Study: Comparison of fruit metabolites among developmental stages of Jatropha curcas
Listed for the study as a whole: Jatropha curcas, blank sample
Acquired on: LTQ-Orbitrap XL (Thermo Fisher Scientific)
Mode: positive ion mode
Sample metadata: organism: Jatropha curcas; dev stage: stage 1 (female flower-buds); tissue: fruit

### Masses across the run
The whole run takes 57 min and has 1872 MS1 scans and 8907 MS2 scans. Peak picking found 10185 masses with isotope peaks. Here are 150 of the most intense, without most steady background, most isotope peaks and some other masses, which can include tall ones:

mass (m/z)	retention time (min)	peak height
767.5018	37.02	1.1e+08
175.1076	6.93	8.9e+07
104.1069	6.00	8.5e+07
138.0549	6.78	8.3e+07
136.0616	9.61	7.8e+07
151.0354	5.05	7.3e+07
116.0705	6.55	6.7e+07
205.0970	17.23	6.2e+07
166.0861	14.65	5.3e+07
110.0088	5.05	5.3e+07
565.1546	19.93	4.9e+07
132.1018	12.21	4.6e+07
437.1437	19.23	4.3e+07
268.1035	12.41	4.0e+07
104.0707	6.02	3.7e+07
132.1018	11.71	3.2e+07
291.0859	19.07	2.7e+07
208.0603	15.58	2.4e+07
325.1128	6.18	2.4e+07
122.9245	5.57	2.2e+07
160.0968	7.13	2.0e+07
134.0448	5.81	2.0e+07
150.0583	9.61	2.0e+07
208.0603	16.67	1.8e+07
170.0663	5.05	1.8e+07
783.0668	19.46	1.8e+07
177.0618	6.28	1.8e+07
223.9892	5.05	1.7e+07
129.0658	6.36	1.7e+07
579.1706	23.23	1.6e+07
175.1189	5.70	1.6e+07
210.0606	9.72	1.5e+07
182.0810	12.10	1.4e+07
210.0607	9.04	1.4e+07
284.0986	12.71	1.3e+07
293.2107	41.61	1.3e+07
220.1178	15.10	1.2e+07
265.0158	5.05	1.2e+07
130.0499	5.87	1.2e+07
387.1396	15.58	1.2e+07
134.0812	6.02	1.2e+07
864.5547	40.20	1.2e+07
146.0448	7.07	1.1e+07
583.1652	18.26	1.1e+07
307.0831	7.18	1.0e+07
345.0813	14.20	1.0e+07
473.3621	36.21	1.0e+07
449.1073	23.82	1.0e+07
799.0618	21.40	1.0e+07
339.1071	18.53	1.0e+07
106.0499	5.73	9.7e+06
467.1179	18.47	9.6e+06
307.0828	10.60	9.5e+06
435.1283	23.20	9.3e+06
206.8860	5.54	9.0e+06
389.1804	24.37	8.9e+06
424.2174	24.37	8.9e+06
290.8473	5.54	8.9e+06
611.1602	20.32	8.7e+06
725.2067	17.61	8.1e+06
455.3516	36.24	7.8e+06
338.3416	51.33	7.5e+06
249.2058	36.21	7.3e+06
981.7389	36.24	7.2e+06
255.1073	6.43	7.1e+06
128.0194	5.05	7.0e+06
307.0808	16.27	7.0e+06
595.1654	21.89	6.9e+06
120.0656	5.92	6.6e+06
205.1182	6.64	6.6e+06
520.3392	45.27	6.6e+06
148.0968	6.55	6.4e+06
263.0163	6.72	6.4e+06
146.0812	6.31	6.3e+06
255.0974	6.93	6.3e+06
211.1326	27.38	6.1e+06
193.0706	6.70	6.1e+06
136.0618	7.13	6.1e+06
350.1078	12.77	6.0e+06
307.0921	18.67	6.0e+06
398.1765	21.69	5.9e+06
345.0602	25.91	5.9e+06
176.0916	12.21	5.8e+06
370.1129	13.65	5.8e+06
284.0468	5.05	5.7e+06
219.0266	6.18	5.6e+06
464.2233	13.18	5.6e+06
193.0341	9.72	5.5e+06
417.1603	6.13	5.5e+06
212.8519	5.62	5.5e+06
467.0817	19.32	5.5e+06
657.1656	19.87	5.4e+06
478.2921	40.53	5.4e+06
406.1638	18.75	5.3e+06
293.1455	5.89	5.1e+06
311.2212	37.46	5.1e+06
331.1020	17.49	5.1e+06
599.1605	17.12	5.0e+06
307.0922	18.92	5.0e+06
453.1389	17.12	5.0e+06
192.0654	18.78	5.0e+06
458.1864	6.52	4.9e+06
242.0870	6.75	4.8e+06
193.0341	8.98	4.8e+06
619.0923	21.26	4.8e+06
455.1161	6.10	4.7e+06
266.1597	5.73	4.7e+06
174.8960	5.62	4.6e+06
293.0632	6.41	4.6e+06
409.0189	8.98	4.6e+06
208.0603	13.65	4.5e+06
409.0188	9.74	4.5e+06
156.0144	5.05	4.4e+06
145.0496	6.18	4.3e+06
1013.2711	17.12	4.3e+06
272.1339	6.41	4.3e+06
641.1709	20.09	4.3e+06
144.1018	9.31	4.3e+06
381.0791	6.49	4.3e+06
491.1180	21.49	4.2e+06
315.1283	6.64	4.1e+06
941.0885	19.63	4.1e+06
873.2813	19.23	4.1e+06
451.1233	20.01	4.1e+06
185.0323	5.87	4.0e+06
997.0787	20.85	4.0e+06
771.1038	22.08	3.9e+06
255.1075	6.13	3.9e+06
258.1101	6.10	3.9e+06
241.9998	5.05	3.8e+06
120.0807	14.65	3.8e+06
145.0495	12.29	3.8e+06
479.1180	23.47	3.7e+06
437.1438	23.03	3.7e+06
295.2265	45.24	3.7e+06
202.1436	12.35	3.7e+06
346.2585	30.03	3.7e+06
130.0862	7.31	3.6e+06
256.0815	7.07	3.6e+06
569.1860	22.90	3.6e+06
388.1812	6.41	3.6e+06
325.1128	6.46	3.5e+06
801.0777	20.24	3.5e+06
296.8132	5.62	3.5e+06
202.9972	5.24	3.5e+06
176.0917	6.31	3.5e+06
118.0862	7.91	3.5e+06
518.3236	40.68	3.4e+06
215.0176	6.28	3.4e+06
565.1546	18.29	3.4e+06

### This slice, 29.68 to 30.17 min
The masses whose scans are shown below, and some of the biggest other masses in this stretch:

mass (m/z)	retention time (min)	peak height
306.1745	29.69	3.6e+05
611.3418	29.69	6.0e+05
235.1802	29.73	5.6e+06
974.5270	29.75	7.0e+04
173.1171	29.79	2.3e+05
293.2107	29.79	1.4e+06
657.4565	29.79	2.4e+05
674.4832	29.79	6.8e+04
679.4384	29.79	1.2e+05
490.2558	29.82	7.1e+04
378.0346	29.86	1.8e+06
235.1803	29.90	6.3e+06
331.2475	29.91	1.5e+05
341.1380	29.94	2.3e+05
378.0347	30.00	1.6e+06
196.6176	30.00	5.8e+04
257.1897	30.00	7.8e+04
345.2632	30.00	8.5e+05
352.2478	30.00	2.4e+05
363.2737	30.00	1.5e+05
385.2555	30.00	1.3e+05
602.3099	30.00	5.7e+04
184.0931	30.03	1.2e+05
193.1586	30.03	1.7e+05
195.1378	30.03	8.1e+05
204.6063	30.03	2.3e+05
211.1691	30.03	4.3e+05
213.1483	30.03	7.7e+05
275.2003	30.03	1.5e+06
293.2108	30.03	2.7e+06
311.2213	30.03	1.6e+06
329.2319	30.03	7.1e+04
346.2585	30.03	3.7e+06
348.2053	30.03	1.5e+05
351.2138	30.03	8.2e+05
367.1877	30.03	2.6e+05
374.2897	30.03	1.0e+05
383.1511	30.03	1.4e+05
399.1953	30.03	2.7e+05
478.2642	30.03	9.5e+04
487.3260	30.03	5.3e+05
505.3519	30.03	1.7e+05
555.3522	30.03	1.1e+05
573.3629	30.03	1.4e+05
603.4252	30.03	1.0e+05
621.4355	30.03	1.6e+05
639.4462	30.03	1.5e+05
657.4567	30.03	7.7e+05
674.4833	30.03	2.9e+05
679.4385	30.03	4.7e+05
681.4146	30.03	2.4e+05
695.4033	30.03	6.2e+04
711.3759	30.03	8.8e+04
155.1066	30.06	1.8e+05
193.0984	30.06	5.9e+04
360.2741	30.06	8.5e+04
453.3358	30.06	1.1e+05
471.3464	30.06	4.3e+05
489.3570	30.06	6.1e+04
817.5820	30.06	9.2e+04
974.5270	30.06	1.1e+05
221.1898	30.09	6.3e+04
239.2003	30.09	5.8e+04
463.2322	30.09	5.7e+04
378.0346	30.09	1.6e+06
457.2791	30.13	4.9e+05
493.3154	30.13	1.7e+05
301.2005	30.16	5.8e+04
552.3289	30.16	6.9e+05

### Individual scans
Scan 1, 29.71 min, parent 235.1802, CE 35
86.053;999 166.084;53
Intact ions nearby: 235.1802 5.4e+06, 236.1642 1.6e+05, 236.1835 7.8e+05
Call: Ion formula probably C14H23N2O+. A better scan would help confirm this. Much of the strong signal is not assigned to this ion.

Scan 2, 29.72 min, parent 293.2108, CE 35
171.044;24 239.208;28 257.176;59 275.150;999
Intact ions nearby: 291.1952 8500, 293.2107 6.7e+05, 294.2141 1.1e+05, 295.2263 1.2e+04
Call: Ion formula probably C18H29O3+. A better scan would help confirm this. Much of the strong signal is not assigned to this ion.

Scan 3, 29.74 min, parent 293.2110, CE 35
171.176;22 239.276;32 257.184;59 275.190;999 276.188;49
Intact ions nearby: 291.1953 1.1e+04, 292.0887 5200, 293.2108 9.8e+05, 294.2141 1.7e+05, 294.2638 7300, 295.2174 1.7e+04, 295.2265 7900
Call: Ion formula probably C18H29O3+. A better scan would help confirm this. Much of the strong signal is not assigned to this ion.

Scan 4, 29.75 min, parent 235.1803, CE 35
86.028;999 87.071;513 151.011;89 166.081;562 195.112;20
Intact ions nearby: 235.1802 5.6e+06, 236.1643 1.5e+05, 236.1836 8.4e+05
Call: Ion formula probably C14H23N2O+. A better scan would help confirm this. Much of the strong signal is not assigned to this ion.

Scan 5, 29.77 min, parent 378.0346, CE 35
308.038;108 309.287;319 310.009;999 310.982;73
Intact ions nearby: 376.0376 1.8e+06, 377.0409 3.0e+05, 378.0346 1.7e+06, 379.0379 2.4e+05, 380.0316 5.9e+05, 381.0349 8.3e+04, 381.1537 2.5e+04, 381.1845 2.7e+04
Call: Likely inorganic or metal-containing ion. A better scan would help confirm this. Confidence 0.78.

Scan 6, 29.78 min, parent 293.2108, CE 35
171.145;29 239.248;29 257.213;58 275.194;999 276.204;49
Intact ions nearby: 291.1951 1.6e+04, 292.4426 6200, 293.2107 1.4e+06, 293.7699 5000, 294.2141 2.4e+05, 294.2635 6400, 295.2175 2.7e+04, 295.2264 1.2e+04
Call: Ion formula probably C18H29O3+. A better scan would help confirm this. Much of the strong signal is not assigned to this ion.

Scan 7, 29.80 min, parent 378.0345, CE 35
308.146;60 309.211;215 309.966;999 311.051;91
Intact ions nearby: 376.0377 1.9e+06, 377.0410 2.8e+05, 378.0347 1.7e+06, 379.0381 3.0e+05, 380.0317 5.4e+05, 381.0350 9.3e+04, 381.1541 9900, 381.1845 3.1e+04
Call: Likely inorganic or metal-containing ion. A better scan would help confirm this. Confidence 0.78.

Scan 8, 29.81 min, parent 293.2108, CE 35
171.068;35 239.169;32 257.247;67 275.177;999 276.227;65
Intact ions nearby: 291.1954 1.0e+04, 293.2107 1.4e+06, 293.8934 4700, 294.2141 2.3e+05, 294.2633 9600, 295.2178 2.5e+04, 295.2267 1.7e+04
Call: Ion formula probably C18H29O3+. A better scan would help confirm this. Much of the strong signal is not assigned to this ion.

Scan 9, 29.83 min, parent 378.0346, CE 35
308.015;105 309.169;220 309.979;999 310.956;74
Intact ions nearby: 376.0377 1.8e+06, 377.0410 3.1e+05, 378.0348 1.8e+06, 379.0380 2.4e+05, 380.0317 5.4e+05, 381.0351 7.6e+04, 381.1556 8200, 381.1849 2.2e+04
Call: Likely inorganic or metal-containing ion. Confidence 0.80.

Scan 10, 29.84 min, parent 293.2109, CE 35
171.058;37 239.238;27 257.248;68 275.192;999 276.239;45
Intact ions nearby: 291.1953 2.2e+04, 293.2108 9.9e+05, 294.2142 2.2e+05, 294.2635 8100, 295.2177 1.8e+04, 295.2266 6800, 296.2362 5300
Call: Ion formula probably C18H29O3+. A better scan would help confirm this. Much of the strong signal is not assigned to this ion.

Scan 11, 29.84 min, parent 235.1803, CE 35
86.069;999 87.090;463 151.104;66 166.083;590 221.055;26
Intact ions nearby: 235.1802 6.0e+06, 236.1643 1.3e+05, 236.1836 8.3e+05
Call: Ion formula probably C14H23N2O+. Much of the strong signal is not assigned to this ion.

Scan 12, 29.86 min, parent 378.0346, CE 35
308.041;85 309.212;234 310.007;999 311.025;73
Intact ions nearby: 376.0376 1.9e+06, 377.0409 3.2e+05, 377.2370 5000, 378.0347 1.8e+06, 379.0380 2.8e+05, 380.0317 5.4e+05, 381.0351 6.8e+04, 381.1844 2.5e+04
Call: Likely inorganic or metal-containing ion. A better scan would help confirm this. Confidence 0.78.

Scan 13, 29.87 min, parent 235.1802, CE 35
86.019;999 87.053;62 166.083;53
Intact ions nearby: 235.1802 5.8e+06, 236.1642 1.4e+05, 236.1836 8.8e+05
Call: Ion formula probably C14H23N2O+. A better scan would help confirm this. Much of the strong signal is not assigned to this ion.

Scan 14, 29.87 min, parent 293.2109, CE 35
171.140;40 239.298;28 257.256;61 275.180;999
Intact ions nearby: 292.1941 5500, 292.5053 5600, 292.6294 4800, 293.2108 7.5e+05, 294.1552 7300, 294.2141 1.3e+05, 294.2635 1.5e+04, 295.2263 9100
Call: Ion formula probably C18H29O3+. A better scan would help confirm this. Much of the strong signal is not assigned to this ion.

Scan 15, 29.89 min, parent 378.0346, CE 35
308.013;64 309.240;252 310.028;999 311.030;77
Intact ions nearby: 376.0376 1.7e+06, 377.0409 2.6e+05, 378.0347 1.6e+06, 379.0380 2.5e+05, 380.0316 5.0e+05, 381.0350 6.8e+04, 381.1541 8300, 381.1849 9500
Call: Likely inorganic or metal-containing ion. A better scan would help confirm this. Confidence 0.78.

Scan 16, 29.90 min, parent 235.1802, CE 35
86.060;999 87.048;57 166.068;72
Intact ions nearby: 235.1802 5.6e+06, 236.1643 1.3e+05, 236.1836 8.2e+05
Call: Ion formula probably C14H23N2O+. A better scan would help confirm this. Confidence 0.73.

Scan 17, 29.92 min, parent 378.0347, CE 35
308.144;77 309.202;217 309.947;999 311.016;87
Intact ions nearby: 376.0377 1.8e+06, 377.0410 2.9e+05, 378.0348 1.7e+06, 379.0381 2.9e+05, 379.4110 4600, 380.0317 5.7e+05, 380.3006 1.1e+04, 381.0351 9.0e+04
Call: Likely inorganic or metal-containing ion. A better scan would help confirm this. Confidence 0.78.

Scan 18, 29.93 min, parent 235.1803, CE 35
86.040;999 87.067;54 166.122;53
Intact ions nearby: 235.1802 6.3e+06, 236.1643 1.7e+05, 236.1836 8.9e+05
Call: Ion formula probably C14H23N2O+. A better scan would help confirm this. Much of the strong signal is not assigned to this ion.

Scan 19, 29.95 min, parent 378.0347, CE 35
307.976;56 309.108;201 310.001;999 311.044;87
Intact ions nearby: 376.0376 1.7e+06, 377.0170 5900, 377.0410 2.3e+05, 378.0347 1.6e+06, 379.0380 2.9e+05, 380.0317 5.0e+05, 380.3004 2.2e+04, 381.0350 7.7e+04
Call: Likely inorganic or metal-containing ion. A better scan would help confirm this. Confidence 0.78.

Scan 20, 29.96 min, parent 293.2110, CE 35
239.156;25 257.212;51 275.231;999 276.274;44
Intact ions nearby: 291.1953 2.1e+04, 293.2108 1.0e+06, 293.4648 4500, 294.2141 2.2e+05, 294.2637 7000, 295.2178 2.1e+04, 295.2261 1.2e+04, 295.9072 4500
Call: Ion formula C18H29O3+; adduct and structure open. A better scan would help confirm this. Much of the strong signal is not assigned to this ion.

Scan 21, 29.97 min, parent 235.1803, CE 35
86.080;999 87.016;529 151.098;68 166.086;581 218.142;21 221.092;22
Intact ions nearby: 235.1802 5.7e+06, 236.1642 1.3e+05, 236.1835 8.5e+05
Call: Ion formula probably C14H23N2O+. A better scan would help confirm this. Much of the strong signal is not assigned to this ion.

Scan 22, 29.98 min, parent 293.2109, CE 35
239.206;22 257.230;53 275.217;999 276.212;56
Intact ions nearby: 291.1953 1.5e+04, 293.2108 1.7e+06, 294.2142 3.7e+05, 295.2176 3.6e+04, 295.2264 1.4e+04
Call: Ion formula C18H29O3+; adduct and structure open. A better scan would help confirm this. Much of the strong signal is not assigned to this ion.

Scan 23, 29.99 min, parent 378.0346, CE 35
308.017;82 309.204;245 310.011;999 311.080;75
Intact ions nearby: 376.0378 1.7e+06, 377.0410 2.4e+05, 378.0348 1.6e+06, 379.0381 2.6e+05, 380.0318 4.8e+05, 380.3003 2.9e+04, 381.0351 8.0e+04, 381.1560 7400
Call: Likely inorganic or metal-containing ion. A better scan would help confirm this. Confidence 0.78.

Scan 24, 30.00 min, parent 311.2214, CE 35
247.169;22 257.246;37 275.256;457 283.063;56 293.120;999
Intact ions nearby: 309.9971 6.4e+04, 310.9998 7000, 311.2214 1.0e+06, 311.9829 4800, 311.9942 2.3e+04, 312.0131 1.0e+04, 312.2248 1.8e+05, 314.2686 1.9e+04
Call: Ion formula probably C18H31O4+. This ion alone may not settle the call. Much of the strong signal is not assigned to this ion.

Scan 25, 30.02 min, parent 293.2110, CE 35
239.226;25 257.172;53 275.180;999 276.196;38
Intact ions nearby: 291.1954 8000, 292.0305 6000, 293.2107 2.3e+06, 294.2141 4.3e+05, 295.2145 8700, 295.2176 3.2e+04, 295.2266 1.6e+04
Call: Ion formula C18H29O3+; adduct and structure open. A better scan would help confirm this. Much of the strong signal is not assigned to this ion.

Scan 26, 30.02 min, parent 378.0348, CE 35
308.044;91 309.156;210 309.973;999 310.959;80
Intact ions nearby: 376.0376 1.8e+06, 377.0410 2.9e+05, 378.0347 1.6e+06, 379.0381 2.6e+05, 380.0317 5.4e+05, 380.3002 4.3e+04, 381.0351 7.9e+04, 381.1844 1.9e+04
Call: Likely inorganic or metal-containing ion. Confidence 0.65.

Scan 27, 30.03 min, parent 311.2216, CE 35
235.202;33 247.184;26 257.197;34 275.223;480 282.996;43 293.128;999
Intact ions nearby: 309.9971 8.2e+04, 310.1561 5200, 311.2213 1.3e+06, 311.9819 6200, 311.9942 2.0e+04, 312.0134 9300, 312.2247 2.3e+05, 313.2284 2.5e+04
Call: Ion formula probably C18H31O4+. This ion alone may not settle the call. Much of the strong signal is not assigned to this ion.

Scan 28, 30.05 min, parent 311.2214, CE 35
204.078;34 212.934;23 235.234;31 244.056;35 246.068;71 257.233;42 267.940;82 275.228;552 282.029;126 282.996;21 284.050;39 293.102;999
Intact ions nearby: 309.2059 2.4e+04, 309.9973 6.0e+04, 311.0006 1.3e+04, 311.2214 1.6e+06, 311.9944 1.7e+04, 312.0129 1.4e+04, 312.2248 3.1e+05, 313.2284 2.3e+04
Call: Ion formula probably C18H31O4+. This ion alone may not settle the call. Much of the strong signal is not assigned to this ion.

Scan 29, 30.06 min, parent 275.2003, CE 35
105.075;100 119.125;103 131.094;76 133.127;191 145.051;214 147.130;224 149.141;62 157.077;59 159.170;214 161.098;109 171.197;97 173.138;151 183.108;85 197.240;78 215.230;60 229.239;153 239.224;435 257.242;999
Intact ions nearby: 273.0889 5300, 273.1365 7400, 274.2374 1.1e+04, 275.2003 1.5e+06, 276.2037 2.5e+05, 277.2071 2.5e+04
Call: Ion formula C18H27O2+; adduct and structure open. This ion alone may not settle the call. Much of the strong signal is not assigned to this ion.

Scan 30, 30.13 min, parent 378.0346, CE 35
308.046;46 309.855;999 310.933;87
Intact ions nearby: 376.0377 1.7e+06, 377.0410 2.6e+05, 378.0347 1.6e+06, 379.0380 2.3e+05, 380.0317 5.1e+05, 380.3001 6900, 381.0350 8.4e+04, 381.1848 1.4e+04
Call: Likely inorganic or metal-containing ion. A better scan would help confirm this. Confidence 0.78.

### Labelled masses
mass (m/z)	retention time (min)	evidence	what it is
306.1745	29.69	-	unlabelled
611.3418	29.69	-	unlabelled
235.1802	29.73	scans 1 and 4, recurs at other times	tentatively C14H23N2O+ (the spectrum may be mixed) (perhaps background, or a peak's tail)
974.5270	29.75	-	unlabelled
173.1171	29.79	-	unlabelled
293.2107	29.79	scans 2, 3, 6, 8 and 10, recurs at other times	tentatively C18H29O3+ (the spectrum may be mixed) (perhaps background, or a peak's tail)
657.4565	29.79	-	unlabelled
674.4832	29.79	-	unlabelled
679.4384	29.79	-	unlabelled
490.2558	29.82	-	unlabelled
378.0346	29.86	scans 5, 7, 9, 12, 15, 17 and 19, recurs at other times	probably an inorganic or metal-containing ion (perhaps background, or a peak's tail)
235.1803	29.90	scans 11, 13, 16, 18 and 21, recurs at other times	tentatively C14H23N2O+ (the spectrum may be mixed) (perhaps background, or a peak's tail)
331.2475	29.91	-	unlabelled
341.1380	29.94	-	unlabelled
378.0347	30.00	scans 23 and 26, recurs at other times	probably an inorganic or metal-containing ion (perhaps background, or a peak's tail)
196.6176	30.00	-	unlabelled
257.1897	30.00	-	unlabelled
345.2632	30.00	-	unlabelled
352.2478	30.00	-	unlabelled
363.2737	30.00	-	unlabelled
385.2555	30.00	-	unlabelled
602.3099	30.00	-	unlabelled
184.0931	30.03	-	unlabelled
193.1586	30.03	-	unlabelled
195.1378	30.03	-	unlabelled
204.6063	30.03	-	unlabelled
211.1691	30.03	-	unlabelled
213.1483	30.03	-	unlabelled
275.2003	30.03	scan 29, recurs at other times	probably C18H27O2+ (the spectrum may be mixed) (perhaps background, or a peak's tail)
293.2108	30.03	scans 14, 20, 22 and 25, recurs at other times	tentatively C18H29O3+ (the spectrum may be mixed) (perhaps background, or a peak's tail)
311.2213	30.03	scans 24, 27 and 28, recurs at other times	tentatively C18H31O4+ (the spectrum may be mixed) (perhaps background, or a peak's tail)
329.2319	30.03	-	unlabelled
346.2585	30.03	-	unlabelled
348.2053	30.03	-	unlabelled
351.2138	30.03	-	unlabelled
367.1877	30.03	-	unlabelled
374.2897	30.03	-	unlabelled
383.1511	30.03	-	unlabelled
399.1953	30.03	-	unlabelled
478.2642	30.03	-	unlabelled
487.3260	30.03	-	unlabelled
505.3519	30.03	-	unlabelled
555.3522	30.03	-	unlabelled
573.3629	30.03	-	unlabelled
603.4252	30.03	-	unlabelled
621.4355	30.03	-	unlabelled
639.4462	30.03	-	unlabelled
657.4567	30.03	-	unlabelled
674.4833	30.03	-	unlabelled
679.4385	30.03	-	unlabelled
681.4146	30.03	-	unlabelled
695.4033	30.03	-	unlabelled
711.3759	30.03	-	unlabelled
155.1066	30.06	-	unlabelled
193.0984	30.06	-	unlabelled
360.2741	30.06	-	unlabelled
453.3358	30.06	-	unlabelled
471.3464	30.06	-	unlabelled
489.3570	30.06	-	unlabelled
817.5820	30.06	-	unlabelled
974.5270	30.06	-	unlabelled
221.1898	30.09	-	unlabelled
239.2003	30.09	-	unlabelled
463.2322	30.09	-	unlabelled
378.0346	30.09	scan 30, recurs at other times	probably an inorganic or metal-containing ion (perhaps background, or a peak's tail)
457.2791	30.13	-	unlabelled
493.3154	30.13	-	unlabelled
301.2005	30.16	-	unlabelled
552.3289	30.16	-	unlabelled